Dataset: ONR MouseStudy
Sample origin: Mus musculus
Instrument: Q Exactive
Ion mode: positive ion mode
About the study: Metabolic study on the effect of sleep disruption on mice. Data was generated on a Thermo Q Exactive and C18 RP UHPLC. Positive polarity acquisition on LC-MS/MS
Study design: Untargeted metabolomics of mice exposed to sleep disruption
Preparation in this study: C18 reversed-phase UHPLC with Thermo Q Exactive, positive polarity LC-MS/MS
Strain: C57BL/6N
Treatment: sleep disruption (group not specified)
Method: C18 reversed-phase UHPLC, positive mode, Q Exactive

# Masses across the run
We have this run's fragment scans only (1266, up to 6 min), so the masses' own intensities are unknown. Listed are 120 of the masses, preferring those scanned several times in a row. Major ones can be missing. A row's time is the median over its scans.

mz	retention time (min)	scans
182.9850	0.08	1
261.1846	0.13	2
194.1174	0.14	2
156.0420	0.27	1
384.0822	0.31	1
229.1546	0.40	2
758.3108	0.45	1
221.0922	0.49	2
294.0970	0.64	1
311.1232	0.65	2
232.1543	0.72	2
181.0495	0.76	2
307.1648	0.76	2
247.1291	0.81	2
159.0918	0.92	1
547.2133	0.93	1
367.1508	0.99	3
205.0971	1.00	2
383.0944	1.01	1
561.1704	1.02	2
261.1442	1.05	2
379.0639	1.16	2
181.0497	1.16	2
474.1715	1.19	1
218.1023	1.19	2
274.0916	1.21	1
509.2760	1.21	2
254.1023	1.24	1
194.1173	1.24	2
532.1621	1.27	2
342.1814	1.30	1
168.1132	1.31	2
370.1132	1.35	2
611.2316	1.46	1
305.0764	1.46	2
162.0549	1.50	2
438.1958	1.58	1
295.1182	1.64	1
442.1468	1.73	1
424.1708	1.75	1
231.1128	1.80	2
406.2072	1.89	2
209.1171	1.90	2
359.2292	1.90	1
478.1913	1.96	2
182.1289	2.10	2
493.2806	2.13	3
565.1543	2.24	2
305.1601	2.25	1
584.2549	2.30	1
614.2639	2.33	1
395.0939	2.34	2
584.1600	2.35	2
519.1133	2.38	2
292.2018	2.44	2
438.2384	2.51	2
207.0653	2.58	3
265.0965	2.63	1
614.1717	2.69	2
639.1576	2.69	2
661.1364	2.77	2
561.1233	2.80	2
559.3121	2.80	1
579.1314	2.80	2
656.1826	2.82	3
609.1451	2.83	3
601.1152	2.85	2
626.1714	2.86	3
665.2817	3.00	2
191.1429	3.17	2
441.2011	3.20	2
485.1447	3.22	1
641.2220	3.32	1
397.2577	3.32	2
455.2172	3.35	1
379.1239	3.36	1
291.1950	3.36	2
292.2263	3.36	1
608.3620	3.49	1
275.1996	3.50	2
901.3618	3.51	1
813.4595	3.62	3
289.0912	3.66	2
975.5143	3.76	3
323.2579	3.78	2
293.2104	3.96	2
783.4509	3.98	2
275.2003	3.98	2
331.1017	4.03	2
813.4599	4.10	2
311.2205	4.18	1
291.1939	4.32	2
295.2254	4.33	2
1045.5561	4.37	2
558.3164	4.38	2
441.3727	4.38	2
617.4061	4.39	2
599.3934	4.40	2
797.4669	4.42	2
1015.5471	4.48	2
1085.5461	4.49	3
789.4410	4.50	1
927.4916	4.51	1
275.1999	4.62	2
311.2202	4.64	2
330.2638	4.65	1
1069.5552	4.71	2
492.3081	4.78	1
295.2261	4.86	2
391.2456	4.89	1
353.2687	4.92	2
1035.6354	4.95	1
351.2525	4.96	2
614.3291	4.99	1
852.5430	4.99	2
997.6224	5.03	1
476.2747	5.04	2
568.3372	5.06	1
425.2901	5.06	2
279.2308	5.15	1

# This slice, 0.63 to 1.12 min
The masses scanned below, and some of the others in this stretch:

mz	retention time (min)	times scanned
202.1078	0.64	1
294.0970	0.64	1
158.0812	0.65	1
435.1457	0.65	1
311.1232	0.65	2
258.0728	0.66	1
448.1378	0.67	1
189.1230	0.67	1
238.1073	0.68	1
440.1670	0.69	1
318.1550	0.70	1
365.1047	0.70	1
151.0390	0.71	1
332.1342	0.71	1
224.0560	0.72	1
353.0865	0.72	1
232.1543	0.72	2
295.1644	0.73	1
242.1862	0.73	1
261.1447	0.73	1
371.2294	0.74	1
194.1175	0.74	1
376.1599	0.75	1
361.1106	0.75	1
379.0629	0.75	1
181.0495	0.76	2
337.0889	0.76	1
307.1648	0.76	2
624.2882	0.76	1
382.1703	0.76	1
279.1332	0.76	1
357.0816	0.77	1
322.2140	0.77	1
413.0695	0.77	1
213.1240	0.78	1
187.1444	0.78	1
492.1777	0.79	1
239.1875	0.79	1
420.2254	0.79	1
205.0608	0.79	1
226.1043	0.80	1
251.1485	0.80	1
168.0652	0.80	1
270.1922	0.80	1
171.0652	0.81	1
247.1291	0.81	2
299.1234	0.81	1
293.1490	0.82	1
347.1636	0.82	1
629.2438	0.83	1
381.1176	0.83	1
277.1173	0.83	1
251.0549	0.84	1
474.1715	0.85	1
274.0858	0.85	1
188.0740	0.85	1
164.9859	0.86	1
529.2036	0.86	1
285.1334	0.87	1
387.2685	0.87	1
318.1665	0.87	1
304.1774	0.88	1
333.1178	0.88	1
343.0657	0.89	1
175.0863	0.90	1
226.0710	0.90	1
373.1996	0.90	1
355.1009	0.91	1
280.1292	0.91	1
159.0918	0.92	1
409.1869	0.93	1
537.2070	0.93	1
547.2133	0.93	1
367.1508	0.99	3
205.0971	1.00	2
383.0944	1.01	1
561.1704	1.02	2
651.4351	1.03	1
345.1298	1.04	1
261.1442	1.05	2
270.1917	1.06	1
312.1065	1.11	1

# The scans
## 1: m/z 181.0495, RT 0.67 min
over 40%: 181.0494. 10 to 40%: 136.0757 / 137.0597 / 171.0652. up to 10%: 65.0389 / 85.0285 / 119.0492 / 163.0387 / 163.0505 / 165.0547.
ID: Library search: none. Formula: undetermined. Losses from the precursor: H2O to 163.0387, CO2 to 137.0597. Small ions: 85.0285 C4H5O2+, 65.0389 C5H5+.

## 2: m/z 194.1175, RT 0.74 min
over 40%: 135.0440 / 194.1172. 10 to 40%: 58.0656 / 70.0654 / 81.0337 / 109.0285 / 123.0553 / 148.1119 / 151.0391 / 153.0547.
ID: Likely formula C11H15NO2 ([M+H]+, ion C11H16NO2+).
Peaks: 58.0656 = C3H8N+ | 70.0654 = C4H8N+ | 81.0337 = C5H5O+ | 109.0285 = C6H5O2+ | 135.0440 = C8H7O2+ | 148.1119 = C10H14N+ | 194.1172 = C11H16NO2+ (precursor)

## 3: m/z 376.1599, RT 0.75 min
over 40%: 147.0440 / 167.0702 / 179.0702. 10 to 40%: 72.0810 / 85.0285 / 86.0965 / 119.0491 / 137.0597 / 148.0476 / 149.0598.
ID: Composition C16H26NO9+; not identified further.
Peaks: 85.0285 = C4H5O2+ | 119.0491 = C8H7O+ | 137.0597 = C8H9O2+ | 147.0440 = C9H7O2+ | 149.0598 = C9H9O2+ | 167.0702 = C9H11O3+ | 179.0702 = C10H11O3+

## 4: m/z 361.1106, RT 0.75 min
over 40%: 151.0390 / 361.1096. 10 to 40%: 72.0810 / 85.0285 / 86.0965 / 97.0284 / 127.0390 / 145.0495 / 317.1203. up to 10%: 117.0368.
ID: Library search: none. Formula: undetermined. Losses from the precursor: CO2 to 317.1203. Small ions: 86.0965 C5H12N+, 85.0285 C4H5O2+, 72.0810 C4H10N+.

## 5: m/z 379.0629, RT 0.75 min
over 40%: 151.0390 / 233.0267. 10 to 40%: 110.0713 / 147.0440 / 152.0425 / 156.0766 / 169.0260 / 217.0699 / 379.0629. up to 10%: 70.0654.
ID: [M+Na]+ of C15H16O10, probably Coumaroyl + C6H9O8, O=C(C=Cc1ccc(O)cc1)OC(C(=O)O)C(O)C(O)C(O)C(=O)O.
Peaks: 147.0440 = C9H7O2+ coumaroyl acylium | 151.0390 = C8H7O3+ | 169.0260 = C9H6NaO2+ | 217.0699 = C9H13O6+ | 233.0267 = C6H10NaO8+ | 379.0629 = C15H16NaO10+ (precursor)
Ranked candidates for C15H16O10 [M+Na]+: Coumaroyl + C6H9O8, O=C(C=Cc1ccc(O)cc1)OC(C(=O)O)C(O)C(O)C(O)C(=O)O (81%) | something else (19%)

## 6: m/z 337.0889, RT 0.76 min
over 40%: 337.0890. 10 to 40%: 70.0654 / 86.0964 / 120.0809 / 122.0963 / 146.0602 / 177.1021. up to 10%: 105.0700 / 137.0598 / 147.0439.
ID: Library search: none. Formula: undetermined. Small ions: 122.0963 C8H12N+, 120.0809 C8H10N+, 105.0700 C8H9+, 86.0964 C5H12N+, 70.0654 C4H8N+.

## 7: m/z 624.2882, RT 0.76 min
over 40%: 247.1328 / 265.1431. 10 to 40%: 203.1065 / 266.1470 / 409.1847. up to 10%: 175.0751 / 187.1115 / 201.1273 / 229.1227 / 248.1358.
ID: Tentative composition C27H46NO15+.
Peaks: 175.0751 = C11H11O2+ | 187.1115 = C13H15O+ | 201.1273 = C14H17O+ | 203.1065 = C13H15O2+ | 229.1227 = C15H17O2+ | 247.1328 = C15H19O3+ | 265.1431 = C15H21O4+

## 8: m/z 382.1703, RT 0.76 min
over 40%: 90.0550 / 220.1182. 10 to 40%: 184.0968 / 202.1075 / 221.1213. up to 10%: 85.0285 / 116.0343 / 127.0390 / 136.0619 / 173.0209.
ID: Tentatively CC(C)(COC1OC(CO)C(O)C(O)C1O)C(O)C(=O)NCCC(=O)O or a related isomer (C15H27NO10, [M+H]+).
Peaks: 85.0285 = C4H5O2+ | 90.0550 = C3H8NO2+ | 116.0343 = C4H6NO3+ | 184.0968 = C9H14NO3+ | 202.1075 = C9H16NO4+ | 220.1182 = C9H18NO5+
Ranked candidates for C15H27NO10 [M+H]+: CC(C)(COC1OC(CO)C(O)C(O)C1O)C(O)C(=O)NCCC(=O)O (22%) | something else (78%)

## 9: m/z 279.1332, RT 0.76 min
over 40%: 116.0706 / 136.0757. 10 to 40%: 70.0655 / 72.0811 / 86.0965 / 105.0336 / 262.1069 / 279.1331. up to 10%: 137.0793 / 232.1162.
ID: C14H18N2O4, [M+H]+: tyrosyl-proline or an isomer (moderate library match). NC(Cc1ccc(O)cc1)C(=O)N1CCCC1C(=O)O.
Peaks: 70.0655 = C4H8N+ | 72.0811 = C4H10N+ | 86.0965 = C5H12N+ | 116.0706 = C5H10NO2+ | 136.0757 = C8H10NO+ | 262.1069 = C14H16NO4+ | 279.1331 = C14H19N2O4+ (precursor)

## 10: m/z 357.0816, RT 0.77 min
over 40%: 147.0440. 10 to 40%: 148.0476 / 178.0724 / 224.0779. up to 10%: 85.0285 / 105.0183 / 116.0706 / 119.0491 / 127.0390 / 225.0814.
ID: Appears at about the same time as scan 5, and together they fit one molecule, C15H16O10, as [M+Na]+ there and [M+H]+ here. [M+H]+ of C15H16O10, probably Coumaroyl + C6H9O8, O=C(C=Cc1ccc(O)cc1)OC(C(=O)O)C(O)C(O)C(O)C(=O)O.
Peaks: 85.0285 = C4H5O2+ | 105.0183 = C3H5O4+ | 119.0491 = C8H7O+ (piece *C=Cc1ccc(O)cc1) | 127.0390 = C6H7O3+ | 147.0440 = C9H7O2+ coumaroyl acylium
Ranked candidates for C15H16O10 [M+H]+: Coumaroyl + C6H9O8, O=C(C=Cc1ccc(O)cc1)OC(C(=O)O)C(O)C(O)C(O)C(=O)O (75%) | something else (25%)

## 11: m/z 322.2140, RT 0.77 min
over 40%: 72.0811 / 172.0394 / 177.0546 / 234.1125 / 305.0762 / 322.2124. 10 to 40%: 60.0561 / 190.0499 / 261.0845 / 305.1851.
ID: Likely formula C17H27N3O3 ([M+H]+, ion C17H28N3O3+).
Peaks: 72.0811 = C4H10N+ | 172.0394 = C10H6NO2+ | 177.0546 = C10H9O3+ | 234.1125 = C13H16NO3+ | 305.1851 = C17H25N2O3+ | 322.2124 = C17H28N3O3+ (precursor)
Ranked candidates for C17H27N3O3 [M+H]+: COc1cc(C=CC(=O)NCCCCNCCCN)ccc1O (22%) | COc1cc(C=CC(=O)NCCCNCCCCN)ccc1O (in silico) (11%) | something else (67%)

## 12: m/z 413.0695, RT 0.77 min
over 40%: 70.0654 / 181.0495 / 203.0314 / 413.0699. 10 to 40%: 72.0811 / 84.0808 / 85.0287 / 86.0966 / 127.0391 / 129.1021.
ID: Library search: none. Formula candidates: C11H18N4O11P+, score 0.53. Top candidate: [M+H]+ of C11H17N4O11P. Under C11H18N4O11P+: assigned ions: 203.0314 C4H12O7P+, 129.1021 C6H13N2O+, 127.0391 C6H7O3+, 86.0966 C5H12N+, 85.0287 C4H5O2+, 84.0808 C5H10N+, 72.0811 C4H10N+, 70.0654 C4H8N+.

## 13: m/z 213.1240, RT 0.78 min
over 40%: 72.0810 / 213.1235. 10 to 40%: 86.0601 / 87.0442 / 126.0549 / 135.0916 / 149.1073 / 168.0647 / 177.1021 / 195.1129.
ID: Likely formula C10H16N2O3 ([M+H]+, ion C10H17N2O3+).
Peaks: 72.0810 = C4H10N+ | 86.0601 = C4H8NO+ | 87.0442 = C4H7O2+ | 126.0549 = C6H8NO2+ | 135.0916 = C8H11N2+ | 149.1073 = C9H13N2+ | 168.0647 = C8H10NO3+ | 177.1021 = C10H13N2O+ | 195.1129 = C10H15N2O2+ | 213.1235 = C10H17N2O3+ (precursor)

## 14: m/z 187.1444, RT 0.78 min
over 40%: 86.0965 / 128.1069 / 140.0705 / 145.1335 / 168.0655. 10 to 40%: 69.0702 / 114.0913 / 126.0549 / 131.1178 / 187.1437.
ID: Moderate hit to N-(5-acetamidopentyl)acetamide, CC(=O)NCCCCCNC(C)=O; C9H18N2O2 as [M+H]+. The formula is firmer than the structure.
Peaks: 69.0702 = C5H9+ | 86.0965 = C5H12N+ | 114.0913 = C6H12NO+ | 128.1069 = C7H14NO+ | 131.1178 = C6H15N2O+ | 145.1335 = C7H17N2O+ | 187.1437 = C9H19N2O2+ (precursor)

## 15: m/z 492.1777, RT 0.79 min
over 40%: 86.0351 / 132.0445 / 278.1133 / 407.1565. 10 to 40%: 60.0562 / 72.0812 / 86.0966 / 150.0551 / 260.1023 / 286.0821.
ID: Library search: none. Formula: undetermined. Small ions: 86.0966 C5H12N+, 72.0812 C4H10N+.

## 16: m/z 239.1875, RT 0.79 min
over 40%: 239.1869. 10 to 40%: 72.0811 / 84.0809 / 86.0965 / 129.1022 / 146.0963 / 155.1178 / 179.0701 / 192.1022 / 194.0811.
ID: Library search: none. Formula: undetermined. Small ions: 86.0965 C5H12N+, 84.0809 C5H10N+, 72.0811 C4H10N+.

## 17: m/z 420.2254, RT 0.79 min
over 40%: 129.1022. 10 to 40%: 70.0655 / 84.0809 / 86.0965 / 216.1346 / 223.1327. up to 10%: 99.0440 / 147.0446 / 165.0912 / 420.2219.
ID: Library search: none. Formula: undetermined. Small ions: 86.0965 C5H12N+, 84.0809 C5H10N+, 70.0655 C4H8N+.

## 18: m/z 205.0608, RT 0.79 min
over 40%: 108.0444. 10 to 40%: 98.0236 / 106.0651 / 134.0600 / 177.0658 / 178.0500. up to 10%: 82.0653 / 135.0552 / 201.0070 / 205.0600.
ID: Tentative composition C10H9N2O3+.
Peaks: 98.0236 = C4H4NO2+ | 106.0651 = C7H8N+ | 108.0444 = C6H6NO+ | 134.0600 = C8H8NO+ | 135.0552 = C7H7N2O+ | 177.0658 = C9H9N2O2+ | 178.0500 = C9H8NO3+ | 205.0600 = C10H9N2O3+ (precursor)

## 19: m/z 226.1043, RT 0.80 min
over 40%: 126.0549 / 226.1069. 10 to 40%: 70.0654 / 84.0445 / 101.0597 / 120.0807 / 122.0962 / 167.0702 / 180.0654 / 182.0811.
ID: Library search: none. Formula: undetermined. Small ions: 84.0445 C4H6NO+, 70.0654 C4H8N+.

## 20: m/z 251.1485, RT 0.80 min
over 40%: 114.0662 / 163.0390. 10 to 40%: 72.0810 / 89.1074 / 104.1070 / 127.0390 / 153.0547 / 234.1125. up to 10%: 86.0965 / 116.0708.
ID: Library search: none. Formula: undetermined. Small ions: 116.0708 C5H10NO2+, 104.1070 C5H14NO+, 89.1074 C4H13N2+, 86.0965 C5H12N+, 72.0810 C4H10N+.

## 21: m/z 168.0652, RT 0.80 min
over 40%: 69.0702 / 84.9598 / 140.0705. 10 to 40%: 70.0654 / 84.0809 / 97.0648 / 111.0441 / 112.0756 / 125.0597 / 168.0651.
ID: Composition C8H10NO3+; not identified further.
Peaks: 69.0702 = C5H9+ | 70.0654 = C4H8N+ | 84.0809 = C5H10N+ | 97.0648 = C6H9O+ | 111.0441 = C6H7O2+ | 112.0756 = C6H10NO+ | 125.0597 = C7H9O2+ | 140.0705 = C7H10NO2+ | 168.0651 = C8H10NO3+ (precursor)

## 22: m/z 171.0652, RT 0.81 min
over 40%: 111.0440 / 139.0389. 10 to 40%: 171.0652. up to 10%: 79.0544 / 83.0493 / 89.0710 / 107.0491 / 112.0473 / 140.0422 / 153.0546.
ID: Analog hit: 2,6-Dimethoxy-4-methylphenol | COc1cc(C)cc(OC)c1O | [M+H]+ | delta +1.9793 | +O -CH2. Formula C8H10O4, [M+H]+. The formula is firmer than the structure.
Peaks: 79.0544 = C6H7+ | 83.0493 = C5H7O+ | 107.0491 = C7H7O+ | 111.0440 = C6H7O2+ | 139.0389 = C7H7O3+ | 171.0652 = C8H11O4+ (precursor)

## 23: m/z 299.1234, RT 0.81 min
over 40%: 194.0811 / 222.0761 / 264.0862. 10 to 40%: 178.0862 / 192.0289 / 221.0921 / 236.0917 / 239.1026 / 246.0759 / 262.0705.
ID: Composition C13H19N2O6+; not identified further. A better scan would help confirm this.
Peaks: 178.0862 = C10H12NO2+ | 194.0811 = C10H12NO3+ | 221.0921 = C11H13N2O3+ | 222.0761 = C11H12NO4+ | 236.0917 = C12H14NO4+ | 239.1026 = C11H15N2O4+ | 246.0759 = C13H12NO4+ | 264.0862 = C13H14NO5+

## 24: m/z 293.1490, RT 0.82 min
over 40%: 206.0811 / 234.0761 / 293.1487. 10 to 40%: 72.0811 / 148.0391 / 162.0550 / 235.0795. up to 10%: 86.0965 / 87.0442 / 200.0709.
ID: Tentative composition C15H21N2O4+. A better scan would help confirm this.
Peaks: 72.0811 = C4H10N+ | 86.0965 = C5H12N+ | 87.0442 = C4H7O2+ | 148.0391 = C8H6NO2+ | 162.0550 = C9H8NO2+ | 200.0709 = C12H10NO2+ | 206.0811 = C11H12NO3+ | 234.0761 = C12H12NO4+ | 293.1487 = C15H21N2O4+ (precursor)

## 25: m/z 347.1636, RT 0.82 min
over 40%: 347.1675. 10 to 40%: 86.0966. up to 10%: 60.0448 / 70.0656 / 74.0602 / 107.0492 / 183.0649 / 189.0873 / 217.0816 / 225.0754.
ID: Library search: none. Formula candidates: C15H27N2O5S+, score 0.21. Small ions: 86.0966 C5H12N+, 74.0602 C3H8NO+, 70.0656 C4H8N+, 60.0448 C2H6NO+.

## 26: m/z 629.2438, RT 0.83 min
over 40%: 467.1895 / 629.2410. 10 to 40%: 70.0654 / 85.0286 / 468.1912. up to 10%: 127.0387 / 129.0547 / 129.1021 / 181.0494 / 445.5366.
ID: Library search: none. Formula: undetermined. Losses from the precursor: C6H10O5 to 467.1895. Small ions: 85.0286 C4H5O2+, 70.0654 C4H8N+.

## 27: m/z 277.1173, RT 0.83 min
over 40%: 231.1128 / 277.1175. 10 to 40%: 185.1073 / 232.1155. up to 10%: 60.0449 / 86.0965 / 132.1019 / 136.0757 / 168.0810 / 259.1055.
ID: Likely formula C14H16N2O4 ([M+H]+, ion C14H17N2O4+). Likely class: Carboxylic acids and derivatives.
Peaks: 60.0449 = C2H6NO+ | 86.0965 = C5H12N+ | 136.0757 = C8H10NO+ | 168.0810 = C12H10N+ | 185.1073 = C12H13N2+ | 231.1128 = C13H15N2O2+ | 277.1175 = C14H17N2O4+ (precursor)

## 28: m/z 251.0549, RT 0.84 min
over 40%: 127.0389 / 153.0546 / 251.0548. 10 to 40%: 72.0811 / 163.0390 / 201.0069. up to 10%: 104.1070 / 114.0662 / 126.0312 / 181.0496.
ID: Likely formula C12H10O6 ([M+H]+, ion C12H11O6+).
Peaks: 127.0389 = C6H7O3+ | 153.0546 = C8H9O3+ | 163.0390 = C9H7O3+ | 181.0496 = C9H9O4+ | 251.0548 = C12H11O6+ (precursor)
Ranked candidates for C12H10O6 [M+H]+: Diphlorethol, Oc1cc(O)cc(Oc2c(O)cc(O)cc2O)c1 (8%) | Oc1cc(O)cc(OOc2cc(O)cc(O)c2)c1 (in silico) (4%) | something else (88%)

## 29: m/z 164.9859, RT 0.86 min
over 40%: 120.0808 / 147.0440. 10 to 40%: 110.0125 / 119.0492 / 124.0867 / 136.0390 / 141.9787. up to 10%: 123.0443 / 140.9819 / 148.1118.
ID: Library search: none. Formula: undetermined.

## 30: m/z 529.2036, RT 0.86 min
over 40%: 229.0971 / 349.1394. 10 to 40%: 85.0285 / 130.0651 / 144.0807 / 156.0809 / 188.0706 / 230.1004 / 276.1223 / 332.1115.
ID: Likely formula C23H32N2O12 ([M+H]+, ion C23H33N2O12+).
Peaks: 85.0285 = C4H5O2+ | 130.0651 = C9H8N+ | 144.0807 = C10H10N+ | 156.0809 = C11H10N+ | 188.0706 = C11H10NO2+ | 229.0971 = C13H13N2O2+ | 276.1223 = C15H18NO4+ | 332.1115 = C17H18NO6+ | 349.1394 = C17H21N2O6+

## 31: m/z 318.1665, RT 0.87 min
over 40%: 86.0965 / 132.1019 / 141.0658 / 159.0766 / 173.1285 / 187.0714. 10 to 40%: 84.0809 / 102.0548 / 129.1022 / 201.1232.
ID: Likely formula C13H23N3O6 ([M+H]+, ion C13H24N3O6+).
Peaks: 84.0809 = C5H10N+ | 86.0965 = C5H12N+ | 102.0548 = C4H8NO2+ | 129.1022 = C6H13N2O+ | 132.1019 = C6H14NO2+ | 141.0658 = C6H9N2O2+ | 159.0766 = C6H11N2O3+ | 173.1285 = C8H17N2O2+ | 187.0714 = C7H11N2O4+ | 201.1232 = C9H17N2O3+

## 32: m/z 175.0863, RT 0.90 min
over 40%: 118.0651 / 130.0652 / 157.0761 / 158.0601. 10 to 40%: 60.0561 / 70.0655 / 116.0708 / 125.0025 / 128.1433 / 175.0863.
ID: Composition C10H11N2O+; not identified further. Possibly formed in the source.
Peaks: 70.0655 = C4H8N+ | 118.0651 = C8H8N+ | 130.0652 = C9H8N+ | 157.0761 = C10H9N2+ | 158.0601 = C10H8NO+ | 175.0863 = C10H11N2O+ (precursor)

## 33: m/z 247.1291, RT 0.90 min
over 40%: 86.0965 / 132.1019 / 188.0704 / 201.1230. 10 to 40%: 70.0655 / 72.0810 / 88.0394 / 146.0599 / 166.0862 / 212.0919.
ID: Likely formula C10H18N2O5 ([M+H]+, ion C10H19N2O5+).
Peaks: 70.0655 = C4H8N+ | 72.0810 = C4H10N+ | 86.0965 = C5H12N+ | 88.0394 = C3H6NO2+ | 132.1019 = C6H14NO2+ | 146.0599 = C9H8NO+ | 166.0862 = C9H12NO2+ | 201.1230 = C9H17N2O3+ | 212.0919 = C10H14NO4+

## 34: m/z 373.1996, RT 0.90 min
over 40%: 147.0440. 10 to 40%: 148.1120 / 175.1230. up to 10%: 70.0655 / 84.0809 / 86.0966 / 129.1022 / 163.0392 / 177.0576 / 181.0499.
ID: Tentative composition C22H29O5+. This spectrum alone may not be enough to confirm it.
Peaks: 147.0440 = C9H7O2+ | 163.0392 = C9H7O3+ | 181.0499 = C9H9O4+

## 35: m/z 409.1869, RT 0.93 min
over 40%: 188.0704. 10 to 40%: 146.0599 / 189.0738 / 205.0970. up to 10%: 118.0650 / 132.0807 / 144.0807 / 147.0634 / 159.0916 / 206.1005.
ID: Composition C22H25N4O4+; not identified further. Likely class: Indoles and derivatives.
Peaks: 146.0599 = C9H8NO+ | 188.0704 = C11H10NO2+ | 205.0970 = C11H13N2O2+

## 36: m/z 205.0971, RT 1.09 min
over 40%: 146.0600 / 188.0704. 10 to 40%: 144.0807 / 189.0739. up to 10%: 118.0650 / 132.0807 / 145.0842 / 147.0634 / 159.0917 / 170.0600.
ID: C11H12N2O2, seen as [M+H]+. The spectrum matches Tryptophan, NC(Cc1c[nH]c2ccccc12)C(=O)O (MSI level 2). Ambiguous: O=C(O)CNCc1c[nH]c2ccccc12 fits too.
Peaks: 118.0650 = C8H8N+ | 132.0807 = C9H10N+ | 144.0807 = C10H10N+ | 146.0600 = C9H8NO+ | 159.0917 = C10H11N2+ | 170.0600 = C11H8NO+ | 188.0704 = C11H10NO2+

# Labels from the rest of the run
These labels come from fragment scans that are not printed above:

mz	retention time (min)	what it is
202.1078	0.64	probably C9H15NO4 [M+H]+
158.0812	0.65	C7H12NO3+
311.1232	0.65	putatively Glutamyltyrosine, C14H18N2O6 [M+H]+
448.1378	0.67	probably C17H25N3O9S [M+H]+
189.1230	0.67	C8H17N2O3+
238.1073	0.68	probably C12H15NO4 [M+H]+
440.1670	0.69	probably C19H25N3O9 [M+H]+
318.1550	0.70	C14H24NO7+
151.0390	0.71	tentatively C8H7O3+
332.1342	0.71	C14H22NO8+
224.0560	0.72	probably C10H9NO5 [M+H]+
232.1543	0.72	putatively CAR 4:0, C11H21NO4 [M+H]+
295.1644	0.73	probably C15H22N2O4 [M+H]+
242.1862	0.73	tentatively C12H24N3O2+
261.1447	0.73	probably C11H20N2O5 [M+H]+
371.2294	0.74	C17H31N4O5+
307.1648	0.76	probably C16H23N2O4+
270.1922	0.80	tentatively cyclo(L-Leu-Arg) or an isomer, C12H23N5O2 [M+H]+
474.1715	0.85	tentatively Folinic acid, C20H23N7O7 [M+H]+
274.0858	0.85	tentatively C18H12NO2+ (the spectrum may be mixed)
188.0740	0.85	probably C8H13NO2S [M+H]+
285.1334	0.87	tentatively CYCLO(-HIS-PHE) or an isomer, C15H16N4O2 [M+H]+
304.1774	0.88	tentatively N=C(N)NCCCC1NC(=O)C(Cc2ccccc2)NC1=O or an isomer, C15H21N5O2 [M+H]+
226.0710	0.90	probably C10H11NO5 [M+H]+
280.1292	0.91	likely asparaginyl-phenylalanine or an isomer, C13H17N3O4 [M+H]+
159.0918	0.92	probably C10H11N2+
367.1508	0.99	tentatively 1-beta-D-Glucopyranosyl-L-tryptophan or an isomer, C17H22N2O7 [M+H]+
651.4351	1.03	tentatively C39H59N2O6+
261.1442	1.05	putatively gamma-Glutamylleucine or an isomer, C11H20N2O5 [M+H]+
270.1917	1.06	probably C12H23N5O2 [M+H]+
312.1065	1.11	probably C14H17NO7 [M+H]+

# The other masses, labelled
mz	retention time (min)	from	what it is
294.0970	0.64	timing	probably [M+H-NH3]+ of the molecule that gives 311.1232 (putatively Glutamyltyrosine)
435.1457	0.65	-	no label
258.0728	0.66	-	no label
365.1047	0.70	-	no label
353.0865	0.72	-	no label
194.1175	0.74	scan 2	probably C11H15NO2 [M+H]+
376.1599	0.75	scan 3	C16H26NO9+
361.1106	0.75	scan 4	no label
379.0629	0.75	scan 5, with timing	probably [M+Na]+ of the molecule that gives 357.0816 (likely Coumaroyl + C6H9O8)
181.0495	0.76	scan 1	no label
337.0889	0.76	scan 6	no label
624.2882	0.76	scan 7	tentatively C27H46NO15+
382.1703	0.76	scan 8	tentatively CC(C)(COC1OC(CO)C(O)C(O)C1O)C(O)C(=O)NCCC(=O)O or an isomer, C15H27NO10 [M+H]+
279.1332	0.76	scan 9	tentatively tyrosyl-proline or an isomer, C14H18N2O4 [M+H]+
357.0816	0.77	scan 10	likely Coumaroyl + C6H9O8, C15H16O10 [M+H]+
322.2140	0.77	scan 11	probably C17H27N3O3 [M+H]+
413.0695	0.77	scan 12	no label
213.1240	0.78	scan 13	probably C10H16N2O3 [M+H]+
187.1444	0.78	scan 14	tentatively N-(5-acetamidopentyl)acetamide or an isomer, C9H18N2O2 [M+H]+
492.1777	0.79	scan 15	no label
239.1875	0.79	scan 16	no label
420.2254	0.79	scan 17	no label
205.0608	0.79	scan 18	tentatively C10H9N2O3+
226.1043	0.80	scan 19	no label
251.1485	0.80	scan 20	no label
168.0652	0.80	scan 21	C8H10NO3+
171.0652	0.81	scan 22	probably C8H10O4 [M+H]+
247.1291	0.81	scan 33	probably C10H18N2O5 [M+H]+
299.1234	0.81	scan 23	probably C13H19N2O6+
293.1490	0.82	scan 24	tentatively C15H21N2O4+
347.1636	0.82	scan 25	no label
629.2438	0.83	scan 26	no label
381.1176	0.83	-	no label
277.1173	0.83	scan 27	probably C14H16N2O4 [M+H]+
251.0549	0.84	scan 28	probably C12H10O6 [M+H]+
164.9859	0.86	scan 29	no label
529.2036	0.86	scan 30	probably C23H32N2O12 [M+H]+
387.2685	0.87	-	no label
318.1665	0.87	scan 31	probably C13H23N3O6 [M+H]+
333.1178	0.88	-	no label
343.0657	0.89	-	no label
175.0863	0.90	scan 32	C10H11N2O+
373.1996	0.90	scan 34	tentatively C22H29O5+
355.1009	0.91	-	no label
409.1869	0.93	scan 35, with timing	probably [2M+H]+ of the molecule that gives 205.0971 (putatively Tryptophan or an isomer)
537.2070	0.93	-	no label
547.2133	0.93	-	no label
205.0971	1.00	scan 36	putatively Tryptophan or an isomer, C11H12N2O2 [M+H]+
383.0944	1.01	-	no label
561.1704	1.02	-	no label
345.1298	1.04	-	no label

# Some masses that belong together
- At 0.65 min, 2 masses probably come from one molecule, putatively Glutamyltyrosine (C14H18N2O6): 311.1232 [M+H]+ and 294.0970 [M+H-NH3]+.
- At 0.77 min, 2 masses probably come from one molecule, likely Coumaroyl + C6H9O8 (C15H16O10): 357.0816 [M+H]+ and 379.0629 [M+Na]+.
- At 1.00 min, 2 masses probably come from one molecule, putatively Tryptophan or an isomer (C11H12N2O2): 205.0971 [M+H]+ and 409.1869 [2M+H]+.